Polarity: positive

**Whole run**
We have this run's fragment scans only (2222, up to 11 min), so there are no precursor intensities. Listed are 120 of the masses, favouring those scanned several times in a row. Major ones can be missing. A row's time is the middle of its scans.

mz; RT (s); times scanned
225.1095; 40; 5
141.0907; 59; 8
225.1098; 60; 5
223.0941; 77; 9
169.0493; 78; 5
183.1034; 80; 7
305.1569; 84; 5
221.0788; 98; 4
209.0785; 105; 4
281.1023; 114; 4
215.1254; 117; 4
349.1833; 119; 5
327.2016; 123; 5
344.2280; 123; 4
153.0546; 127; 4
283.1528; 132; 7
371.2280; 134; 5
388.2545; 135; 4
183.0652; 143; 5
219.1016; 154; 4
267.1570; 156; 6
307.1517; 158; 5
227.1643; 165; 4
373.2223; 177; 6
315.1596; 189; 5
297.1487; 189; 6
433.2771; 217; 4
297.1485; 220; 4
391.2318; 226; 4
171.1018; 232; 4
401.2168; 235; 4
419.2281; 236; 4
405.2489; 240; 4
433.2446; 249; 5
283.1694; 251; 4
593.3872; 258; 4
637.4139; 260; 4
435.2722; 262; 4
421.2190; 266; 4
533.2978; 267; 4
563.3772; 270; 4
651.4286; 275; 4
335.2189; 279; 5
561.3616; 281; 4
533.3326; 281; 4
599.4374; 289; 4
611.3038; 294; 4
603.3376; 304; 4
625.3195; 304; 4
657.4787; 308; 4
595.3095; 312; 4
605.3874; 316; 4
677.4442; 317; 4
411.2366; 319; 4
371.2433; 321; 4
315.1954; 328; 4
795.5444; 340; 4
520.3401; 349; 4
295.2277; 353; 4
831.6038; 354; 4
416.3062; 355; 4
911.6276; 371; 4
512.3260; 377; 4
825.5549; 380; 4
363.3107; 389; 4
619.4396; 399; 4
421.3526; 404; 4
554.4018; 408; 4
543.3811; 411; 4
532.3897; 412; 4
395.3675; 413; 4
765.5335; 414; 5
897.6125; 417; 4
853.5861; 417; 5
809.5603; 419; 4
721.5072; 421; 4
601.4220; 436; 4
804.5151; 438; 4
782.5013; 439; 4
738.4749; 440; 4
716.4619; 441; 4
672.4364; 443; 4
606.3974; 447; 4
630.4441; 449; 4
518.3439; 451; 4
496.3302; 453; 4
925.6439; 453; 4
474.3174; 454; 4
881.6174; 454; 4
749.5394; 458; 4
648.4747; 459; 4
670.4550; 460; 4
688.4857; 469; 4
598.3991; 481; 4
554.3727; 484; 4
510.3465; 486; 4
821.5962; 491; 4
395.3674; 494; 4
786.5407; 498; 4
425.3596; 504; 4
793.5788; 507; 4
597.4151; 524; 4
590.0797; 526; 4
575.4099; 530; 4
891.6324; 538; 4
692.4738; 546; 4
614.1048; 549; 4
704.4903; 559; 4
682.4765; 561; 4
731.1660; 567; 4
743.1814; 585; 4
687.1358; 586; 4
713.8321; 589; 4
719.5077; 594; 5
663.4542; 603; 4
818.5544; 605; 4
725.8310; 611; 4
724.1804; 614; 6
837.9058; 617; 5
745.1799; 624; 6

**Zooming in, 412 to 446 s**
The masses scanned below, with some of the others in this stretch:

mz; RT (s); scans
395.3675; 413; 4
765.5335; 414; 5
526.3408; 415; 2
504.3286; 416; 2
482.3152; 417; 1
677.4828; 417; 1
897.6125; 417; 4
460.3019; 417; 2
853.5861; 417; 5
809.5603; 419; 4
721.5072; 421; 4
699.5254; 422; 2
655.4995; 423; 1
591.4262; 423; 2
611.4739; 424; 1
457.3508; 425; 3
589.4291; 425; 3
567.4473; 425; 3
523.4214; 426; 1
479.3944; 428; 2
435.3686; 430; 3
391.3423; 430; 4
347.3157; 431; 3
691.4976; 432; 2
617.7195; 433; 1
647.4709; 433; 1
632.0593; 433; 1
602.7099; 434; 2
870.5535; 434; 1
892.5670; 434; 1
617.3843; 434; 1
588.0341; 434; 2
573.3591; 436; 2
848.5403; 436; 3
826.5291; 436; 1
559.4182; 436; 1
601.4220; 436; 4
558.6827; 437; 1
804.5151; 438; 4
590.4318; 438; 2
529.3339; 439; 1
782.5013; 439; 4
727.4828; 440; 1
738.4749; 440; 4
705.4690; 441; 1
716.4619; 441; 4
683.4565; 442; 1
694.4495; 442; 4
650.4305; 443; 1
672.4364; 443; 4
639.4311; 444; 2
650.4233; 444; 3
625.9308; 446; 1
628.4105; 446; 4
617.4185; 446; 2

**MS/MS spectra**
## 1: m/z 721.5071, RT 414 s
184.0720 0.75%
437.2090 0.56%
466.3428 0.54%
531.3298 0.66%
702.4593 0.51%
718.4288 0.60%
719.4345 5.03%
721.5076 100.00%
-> Tentative composition C36H74NaO12+. Another ion of the same compound would help confirm this.

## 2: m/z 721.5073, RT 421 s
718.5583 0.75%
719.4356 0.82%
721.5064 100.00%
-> Ion formula C36H74NaO12+; adduct and structure open. Another ion of the same compound would help confirm this.

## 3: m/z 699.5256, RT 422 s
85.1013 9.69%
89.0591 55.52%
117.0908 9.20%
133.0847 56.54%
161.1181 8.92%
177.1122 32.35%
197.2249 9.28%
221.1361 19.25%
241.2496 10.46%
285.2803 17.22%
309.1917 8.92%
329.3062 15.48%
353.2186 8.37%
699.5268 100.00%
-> Likely formula C36H74O12 ([M+H]+, ion C36H75O12+). A better scan would help confirm this.
Possible structures for C36H74O12 [M+H]+ (probability): CCCCCCCCCCCCCCOCCOCCOCCOCCOCCOCCOCCOCCOCCOCCOCCO 0.10 | CCCCCCCCCCCCOCCCCOCCOCCOCCOCCOCCOCCOCCOCCOCCOCCO 0.03 | not listed 0.87
Annotated peaks: 699.5268 C36H75O12+ precursor | 353.2186 C16H33O8+ | 329.3062 C20H41O3+ | 309.1917 C14H29O7+ | 177.1122 C8H17O4+ | 161.1181 C8H17O3+ | 117.0908 C6H13O2+ | 89.0591 C4H9O2+ | 85.1013 C6H13+

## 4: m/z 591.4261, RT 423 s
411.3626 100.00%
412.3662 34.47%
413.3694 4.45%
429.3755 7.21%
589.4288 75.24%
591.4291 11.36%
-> Likely formula C35H58O7 ([M+H]+, ion C35H59O7+).

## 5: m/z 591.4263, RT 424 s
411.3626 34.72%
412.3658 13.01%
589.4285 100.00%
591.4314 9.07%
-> Likely formula C35H58O7 ([M+H]+, ion C35H59O7+). Much of the strong signal is not assigned to this ion.

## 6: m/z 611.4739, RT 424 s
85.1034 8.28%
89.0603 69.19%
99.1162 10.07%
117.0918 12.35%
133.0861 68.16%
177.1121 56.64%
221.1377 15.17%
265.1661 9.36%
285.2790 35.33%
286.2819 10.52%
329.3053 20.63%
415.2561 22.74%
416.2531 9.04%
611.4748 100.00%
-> Likely CCCCCCCCCCCCCCOCCOCCOCCOCCOCCOCCOCCOCCOCCO or a close isomer (C32H66O10, [M+H]+). Class: Organooxygen compounds.
Annotated peaks: 611.4748 C32H67O10+ precursor | 329.3053 C20H41O3+ | 285.2790 C18H37O2+ | 221.1377 C10H21O5+ | 177.1121 C8H17O4+ | 133.0861 C6H13O3+ | 117.0918 C6H13O2+ | 99.1162 C7H15+ | 89.0603 C4H9O2+

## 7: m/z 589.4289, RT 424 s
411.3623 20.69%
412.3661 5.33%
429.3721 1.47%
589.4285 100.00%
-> Tentative composition C30H62NaO9+. Another ion of the same compound would help confirm this.

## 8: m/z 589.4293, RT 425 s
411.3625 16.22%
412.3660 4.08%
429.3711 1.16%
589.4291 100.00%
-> Tentative composition C30H62NaO9+. Another ion of the same compound would help confirm this.

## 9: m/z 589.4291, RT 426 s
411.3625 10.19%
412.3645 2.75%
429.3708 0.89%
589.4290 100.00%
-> Tentative composition C30H62NaO9+. Another ion of the same compound would help confirm this.

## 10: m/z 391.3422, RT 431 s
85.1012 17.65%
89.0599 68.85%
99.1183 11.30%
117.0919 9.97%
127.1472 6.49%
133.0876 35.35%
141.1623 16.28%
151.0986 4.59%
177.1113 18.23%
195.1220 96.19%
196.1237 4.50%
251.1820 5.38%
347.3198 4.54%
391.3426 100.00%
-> Likely formula C22H46O5 ([M+H]+, ion C22H47O5+). A better scan would help confirm this.
Possible structures for C22H46O5 [M+H]+ (probability): 2-[2-[2-(2-tetradecoxyethoxy)ethoxy]ethoxy]ethanol, CCCCCCCCCCCCCCOCCOCCOCCOCCO 0.27 | 2-[2-[2-(2-tetradecan-6-yloxyethoxy)ethoxy]ethoxy]ethanol, CCCCCCCCC(CCCCC)OCCOCCOCCOCCO 0.05 | 1-[2-[2-[2-(2-hexoxyethoxy)ethoxy]ethoxy]ethoxy]octane, CCCCCCCCOCCOCCOCCOCCOCCCCCC 0.05 | 1-[2-[2-[2-(2-heptoxyethoxy)ethoxy]ethoxy]ethoxy]heptane, CCCCCCCOCCOCCOCCOCCOCCCCCCC 0.04 | 2-[2-[2-(2-tetradecan-4-yloxyethoxy)ethoxy]ethoxy]ethanol, CCCCCCCCCCC(CCC)OCCOCCOCCOCCO 0.03 | not listed 0.56
Annotated peaks: 391.3426 C22H47O5+ precursor | 195.1220 C8H19O5+ | 127.1472 C9H19+ | 117.0919 C6H13O2+ | 85.1012 C6H13+

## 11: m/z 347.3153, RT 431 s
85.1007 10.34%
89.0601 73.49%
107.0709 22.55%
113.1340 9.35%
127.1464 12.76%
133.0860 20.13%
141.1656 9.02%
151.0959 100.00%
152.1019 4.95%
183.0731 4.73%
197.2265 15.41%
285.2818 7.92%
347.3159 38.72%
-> Likely 2-[2-(2-tetradecoxyethoxy)ethoxy]ethanol, CCCCCCCCCCCCCCOCCOCCOCCO or a close isomer (C20H42O4, [M+H]+).
Annotated peaks: 347.3159 C20H43O4+ precursor | 197.2265 C14H29+ | 151.0959 C6H15O4+ | 107.0709 C4H11O3+ | 85.1007 C6H13+

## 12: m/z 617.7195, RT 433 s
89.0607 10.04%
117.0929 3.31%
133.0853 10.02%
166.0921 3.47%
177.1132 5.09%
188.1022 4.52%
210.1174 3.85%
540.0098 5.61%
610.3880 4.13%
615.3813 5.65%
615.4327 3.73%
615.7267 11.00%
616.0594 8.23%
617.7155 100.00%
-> Likely inorganic or metal-containing ion. A better scan would help confirm this.

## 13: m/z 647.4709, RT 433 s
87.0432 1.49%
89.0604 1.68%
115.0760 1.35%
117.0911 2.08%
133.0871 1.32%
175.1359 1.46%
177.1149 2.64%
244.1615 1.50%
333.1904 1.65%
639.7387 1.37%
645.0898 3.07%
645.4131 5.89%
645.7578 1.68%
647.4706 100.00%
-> Fragments with one fitting formula: 117.0911 C6H13O2+, 115.0760 C6H11O2+, 89.0604 C4H9O2+. Commonly read as 89.0604 (polyethylene glycol unit), though other structures fit. Formula: undetermined. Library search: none.

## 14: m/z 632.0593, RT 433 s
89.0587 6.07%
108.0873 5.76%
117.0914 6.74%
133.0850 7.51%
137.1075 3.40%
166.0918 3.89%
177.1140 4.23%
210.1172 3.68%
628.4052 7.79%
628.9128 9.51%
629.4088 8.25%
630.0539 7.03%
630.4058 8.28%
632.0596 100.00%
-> Fragments with one fitting formula: 137.1075 C8H13N2+, 117.0914 C6H13O2+. Formula: undetermined. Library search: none.

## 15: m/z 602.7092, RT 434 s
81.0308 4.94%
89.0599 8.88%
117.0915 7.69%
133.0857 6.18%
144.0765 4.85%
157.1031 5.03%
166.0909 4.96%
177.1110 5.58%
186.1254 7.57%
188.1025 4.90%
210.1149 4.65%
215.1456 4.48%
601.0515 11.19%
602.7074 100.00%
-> Fragments with one fitting formula: 144.0765 C5H10N3O2+, 133.0857 C6H13O3+, 117.0915 C6H13O2+, 89.0599 C4H9O2+. Commonly read as 133.0857 (polyethylene glycol unit), 89.0599 (polyethylene glycol unit), though other structures fit. Formula: undetermined. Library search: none.

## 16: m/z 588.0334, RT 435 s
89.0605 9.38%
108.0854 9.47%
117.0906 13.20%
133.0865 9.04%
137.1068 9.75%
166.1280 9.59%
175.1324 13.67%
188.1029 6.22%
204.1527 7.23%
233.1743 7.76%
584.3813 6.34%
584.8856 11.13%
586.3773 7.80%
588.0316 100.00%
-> Fragments with one fitting formula: 137.1068 C8H13N2+, 133.0865 C6H13O3+. Commonly read as 133.0865 (polyethylene glycol unit), though other structures fit. Formula: undetermined. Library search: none.

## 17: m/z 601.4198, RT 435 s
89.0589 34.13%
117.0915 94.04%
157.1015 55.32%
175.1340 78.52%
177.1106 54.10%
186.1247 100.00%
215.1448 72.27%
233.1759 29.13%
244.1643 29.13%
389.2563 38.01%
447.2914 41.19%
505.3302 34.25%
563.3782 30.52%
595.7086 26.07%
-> Fragments with one fitting formula: 157.1015 C12H13+, 117.0915 C6H13O2+. Formula: undetermined. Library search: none.

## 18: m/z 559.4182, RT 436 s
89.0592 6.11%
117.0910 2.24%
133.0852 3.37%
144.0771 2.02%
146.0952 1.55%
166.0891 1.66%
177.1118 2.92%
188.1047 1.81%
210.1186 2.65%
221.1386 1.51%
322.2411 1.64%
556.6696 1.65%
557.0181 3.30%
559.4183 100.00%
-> Tentative composition C29H60NaO8+. A better scan would help confirm this.

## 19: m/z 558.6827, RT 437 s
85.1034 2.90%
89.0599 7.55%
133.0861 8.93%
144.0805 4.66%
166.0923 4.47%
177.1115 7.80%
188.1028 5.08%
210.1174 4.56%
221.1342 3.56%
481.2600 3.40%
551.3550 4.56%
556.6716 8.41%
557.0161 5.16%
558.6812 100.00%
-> Fragments with one fitting formula: 144.0805 C10H10N+, 133.0861 C6H13O3+, 89.0599 C4H9O2+. Commonly read as 133.0861 (polyethylene glycol unit), 89.0599 (polyethylene glycol unit), though other structures fit. Formula: undetermined. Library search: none.

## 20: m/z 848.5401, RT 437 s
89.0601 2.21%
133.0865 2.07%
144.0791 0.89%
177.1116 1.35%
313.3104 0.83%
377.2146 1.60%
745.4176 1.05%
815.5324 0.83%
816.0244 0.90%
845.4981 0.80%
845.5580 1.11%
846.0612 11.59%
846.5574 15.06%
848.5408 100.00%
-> Fragments with one fitting formula: 133.0865 C6H13O3+, 89.0601 C4H9O2+. Formula: undetermined. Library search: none.

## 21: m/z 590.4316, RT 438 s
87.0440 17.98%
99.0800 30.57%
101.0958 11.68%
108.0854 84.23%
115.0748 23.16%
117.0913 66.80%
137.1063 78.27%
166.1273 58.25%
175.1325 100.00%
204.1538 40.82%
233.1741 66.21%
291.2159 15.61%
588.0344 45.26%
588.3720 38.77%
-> Fragments with one fitting formula: 117.0913 C6H13O2+, 87.0440 C4H7O2+. Formula: undetermined. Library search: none.

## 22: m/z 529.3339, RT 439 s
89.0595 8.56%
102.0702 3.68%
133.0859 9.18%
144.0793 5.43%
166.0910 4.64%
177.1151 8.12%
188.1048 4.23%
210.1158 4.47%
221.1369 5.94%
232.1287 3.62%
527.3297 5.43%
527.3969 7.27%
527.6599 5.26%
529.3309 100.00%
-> Fragments with one fitting formula: 133.0859 C6H13O3+, 89.0595 C4H9O2+. Commonly read as 133.0859 (polyethylene glycol unit), 89.0595 (polyethylene glycol unit), though other structures fit. Formula: undetermined. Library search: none.

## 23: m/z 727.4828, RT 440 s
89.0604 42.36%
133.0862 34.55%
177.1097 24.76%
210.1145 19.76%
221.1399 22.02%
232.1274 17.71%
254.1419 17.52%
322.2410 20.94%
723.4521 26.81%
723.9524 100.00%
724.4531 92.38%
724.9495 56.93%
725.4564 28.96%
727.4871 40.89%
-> Fragments with one fitting formula: 133.0862 C6H13O3+, 89.0604 C4H9O2+. Commonly read as 133.0862 (polyethylene glycol unit), 89.0604 (polyethylene glycol unit), though other structures fit. Formula: undetermined. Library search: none.

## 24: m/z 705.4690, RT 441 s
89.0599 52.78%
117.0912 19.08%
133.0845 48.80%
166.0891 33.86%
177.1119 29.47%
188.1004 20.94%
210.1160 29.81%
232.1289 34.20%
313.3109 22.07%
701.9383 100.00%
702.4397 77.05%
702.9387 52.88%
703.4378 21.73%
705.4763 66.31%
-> Fragments with one fitting formula: 117.0912 C6H13O2+, 89.0599 C4H9O2+. Commonly read as 89.0599 (polyethylene glycol unit), though other structures fit. Formula: undetermined. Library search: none.

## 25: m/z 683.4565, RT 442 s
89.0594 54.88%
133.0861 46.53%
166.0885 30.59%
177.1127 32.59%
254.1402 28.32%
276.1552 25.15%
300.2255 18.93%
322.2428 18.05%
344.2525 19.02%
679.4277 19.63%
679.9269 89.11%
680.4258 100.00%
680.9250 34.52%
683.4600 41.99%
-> Fragments with one fitting formula: 133.0861 C6H13O3+, 89.0594 C4H9O2+. Commonly read as 133.0861 (polyethylene glycol unit), 89.0594 (polyethylene glycol unit), though other structures fit. Formula: undetermined. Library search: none.

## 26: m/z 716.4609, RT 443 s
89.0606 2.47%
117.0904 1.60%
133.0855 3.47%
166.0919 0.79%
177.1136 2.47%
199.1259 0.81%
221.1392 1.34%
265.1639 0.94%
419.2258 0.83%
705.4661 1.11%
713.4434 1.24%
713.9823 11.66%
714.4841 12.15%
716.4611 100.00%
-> Tentative composition C34H70NO12S+. A better scan would help confirm this.

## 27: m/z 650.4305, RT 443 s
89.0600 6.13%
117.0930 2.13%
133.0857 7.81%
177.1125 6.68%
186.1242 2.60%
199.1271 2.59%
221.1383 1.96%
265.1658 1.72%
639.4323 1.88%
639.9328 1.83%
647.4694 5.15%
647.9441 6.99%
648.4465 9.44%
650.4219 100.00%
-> Fragments with one fitting formula: 89.0600 C4H9O2+. Commonly read as 89.0600 (polyethylene glycol unit), though other structures fit. Formula: undetermined. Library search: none.

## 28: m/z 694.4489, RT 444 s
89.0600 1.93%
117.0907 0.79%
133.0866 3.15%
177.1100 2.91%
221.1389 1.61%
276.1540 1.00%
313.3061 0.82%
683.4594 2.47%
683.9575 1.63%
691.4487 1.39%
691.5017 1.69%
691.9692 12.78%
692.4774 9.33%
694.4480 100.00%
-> Fragments with one fitting formula: 133.0866 C6H13O3+, 89.0600 C4H9O2+. Commonly read as 133.0866 (polyethylene glycol unit), 89.0600 (polyethylene glycol unit), though other structures fit. Formula: undetermined. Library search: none.

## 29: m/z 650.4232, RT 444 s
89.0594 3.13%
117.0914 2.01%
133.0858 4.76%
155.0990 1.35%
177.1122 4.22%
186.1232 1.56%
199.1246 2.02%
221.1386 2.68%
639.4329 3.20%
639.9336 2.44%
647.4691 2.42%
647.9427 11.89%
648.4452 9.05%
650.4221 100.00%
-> Fragments with one fitting formula: 133.0858 C6H13O3+, 117.0914 C6H13O2+, 89.0594 C4H9O2+. Commonly read as 133.0858 (polyethylene glycol unit), 89.0594 (polyethylene glycol unit), though other structures fit. Formula: undetermined. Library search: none.

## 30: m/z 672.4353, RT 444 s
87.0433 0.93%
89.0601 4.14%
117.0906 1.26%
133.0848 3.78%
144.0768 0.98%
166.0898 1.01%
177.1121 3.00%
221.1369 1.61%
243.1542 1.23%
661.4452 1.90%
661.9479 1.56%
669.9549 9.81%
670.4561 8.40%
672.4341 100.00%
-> Fragments with one fitting formula: 144.0768 C5H10N3O2+, 89.0601 C4H9O2+. Commonly read as 89.0601 (polyethylene glycol unit), though other structures fit. Formula: undetermined. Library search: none.

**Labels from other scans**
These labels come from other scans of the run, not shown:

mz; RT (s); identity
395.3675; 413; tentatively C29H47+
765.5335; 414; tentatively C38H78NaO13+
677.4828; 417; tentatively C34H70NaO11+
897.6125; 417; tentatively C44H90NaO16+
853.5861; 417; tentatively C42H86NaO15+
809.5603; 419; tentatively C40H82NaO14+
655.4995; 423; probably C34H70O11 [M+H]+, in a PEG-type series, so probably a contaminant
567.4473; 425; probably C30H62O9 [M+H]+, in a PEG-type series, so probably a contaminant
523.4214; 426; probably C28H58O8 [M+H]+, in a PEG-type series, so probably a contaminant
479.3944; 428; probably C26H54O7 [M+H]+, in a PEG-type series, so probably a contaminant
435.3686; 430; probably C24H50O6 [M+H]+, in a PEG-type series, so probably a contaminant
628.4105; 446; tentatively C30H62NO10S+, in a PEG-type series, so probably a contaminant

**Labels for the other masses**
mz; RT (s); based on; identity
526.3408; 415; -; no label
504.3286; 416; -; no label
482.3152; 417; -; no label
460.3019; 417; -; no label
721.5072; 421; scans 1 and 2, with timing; probably [M+Na]+ of the molecule that gives 699.5254 (C36H74O12), in a PEG-type series, so probably a contaminant
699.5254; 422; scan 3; probably C36H74O12 [M+H]+, in a PEG-type series, so probably a contaminant
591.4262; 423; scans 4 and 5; probably C35H58O7 [M+H]+
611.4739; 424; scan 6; likely CCCCCCCCCCCCCCOCCOCCOCCOCCOCCOCCOCCOCCOCCO or an isomer, C32H66O10 [M+H]+, usually a lab contaminant
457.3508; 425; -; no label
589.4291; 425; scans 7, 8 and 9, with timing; probably [M+Na]+ of the molecule that gives 567.4473 (C30H62O9), in a PEG-type series, so probably a contaminant
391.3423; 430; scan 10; probably C22H46O5 [M+H]+, in a PEG-type series, so probably a contaminant
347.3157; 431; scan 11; likely 2-[2-(2-tetradecoxyethoxy)ethoxy]ethanol or an isomer, C20H42O4 [M+H]+, usually a lab contaminant
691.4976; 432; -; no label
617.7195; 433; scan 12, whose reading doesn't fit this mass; no label
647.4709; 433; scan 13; no label
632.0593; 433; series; probably an ethoxylated polymer, one of a series with steps of C2H4O
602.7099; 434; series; probably an ethoxylated polymer, one of a series with steps of C2H4O
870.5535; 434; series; probably an ethoxylated polymer, one of a series with steps of C2H4O
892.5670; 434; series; probably an ethoxylated polymer, one of a series with steps of C2H4O
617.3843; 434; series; probably an ethoxylated polymer, one of a series with steps of C2H4O
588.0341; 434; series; probably an ethoxylated polymer, one of a series with steps of C2H4O
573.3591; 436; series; probably an ethoxylated polymer, one of a series with steps of C2H4O
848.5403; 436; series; probably an ethoxylated polymer, one of a series with steps of C2H4O
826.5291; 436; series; probably an ethoxylated polymer, one of a series with steps of C2H4O
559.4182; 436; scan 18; tentatively C29H60NaO8+
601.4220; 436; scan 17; no label
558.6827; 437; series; probably an ethoxylated polymer, one of a series with steps of C2H4O
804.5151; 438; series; probably an ethoxylated polymer, one of a series with steps of C2H4O
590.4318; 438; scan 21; no label
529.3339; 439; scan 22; no label
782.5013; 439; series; probably an ethoxylated polymer, one of a series with steps of C2H4O
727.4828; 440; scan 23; no label
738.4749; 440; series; probably an ethoxylated polymer, one of a series with steps of C2H4O
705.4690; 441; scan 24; no label
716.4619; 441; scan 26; tentatively C34H70NO12S+, in a PEG-type series, so probably a contaminant
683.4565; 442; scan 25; no label
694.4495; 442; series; probably an ethoxylated polymer, one of a series with steps of C2H4O
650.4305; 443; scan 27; no label
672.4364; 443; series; probably an ethoxylated polymer, one of a series with steps of C2H4O
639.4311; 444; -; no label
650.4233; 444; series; probably an ethoxylated polymer, one of a series with steps of C2H4O
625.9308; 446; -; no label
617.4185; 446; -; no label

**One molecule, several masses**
- At 422 s, 2 masses probably come from one molecule, C36H74O12, in a PEG-type series, so probably a contaminant: 699.5254 [M+H]+ and 721.5072 [M+Na]+.
- At 425 s, 2 masses probably come from one molecule, C30H62O9, in a PEG-type series, so probably a contaminant: 567.4473 [M+H]+ and 589.4291 [M+Na]+.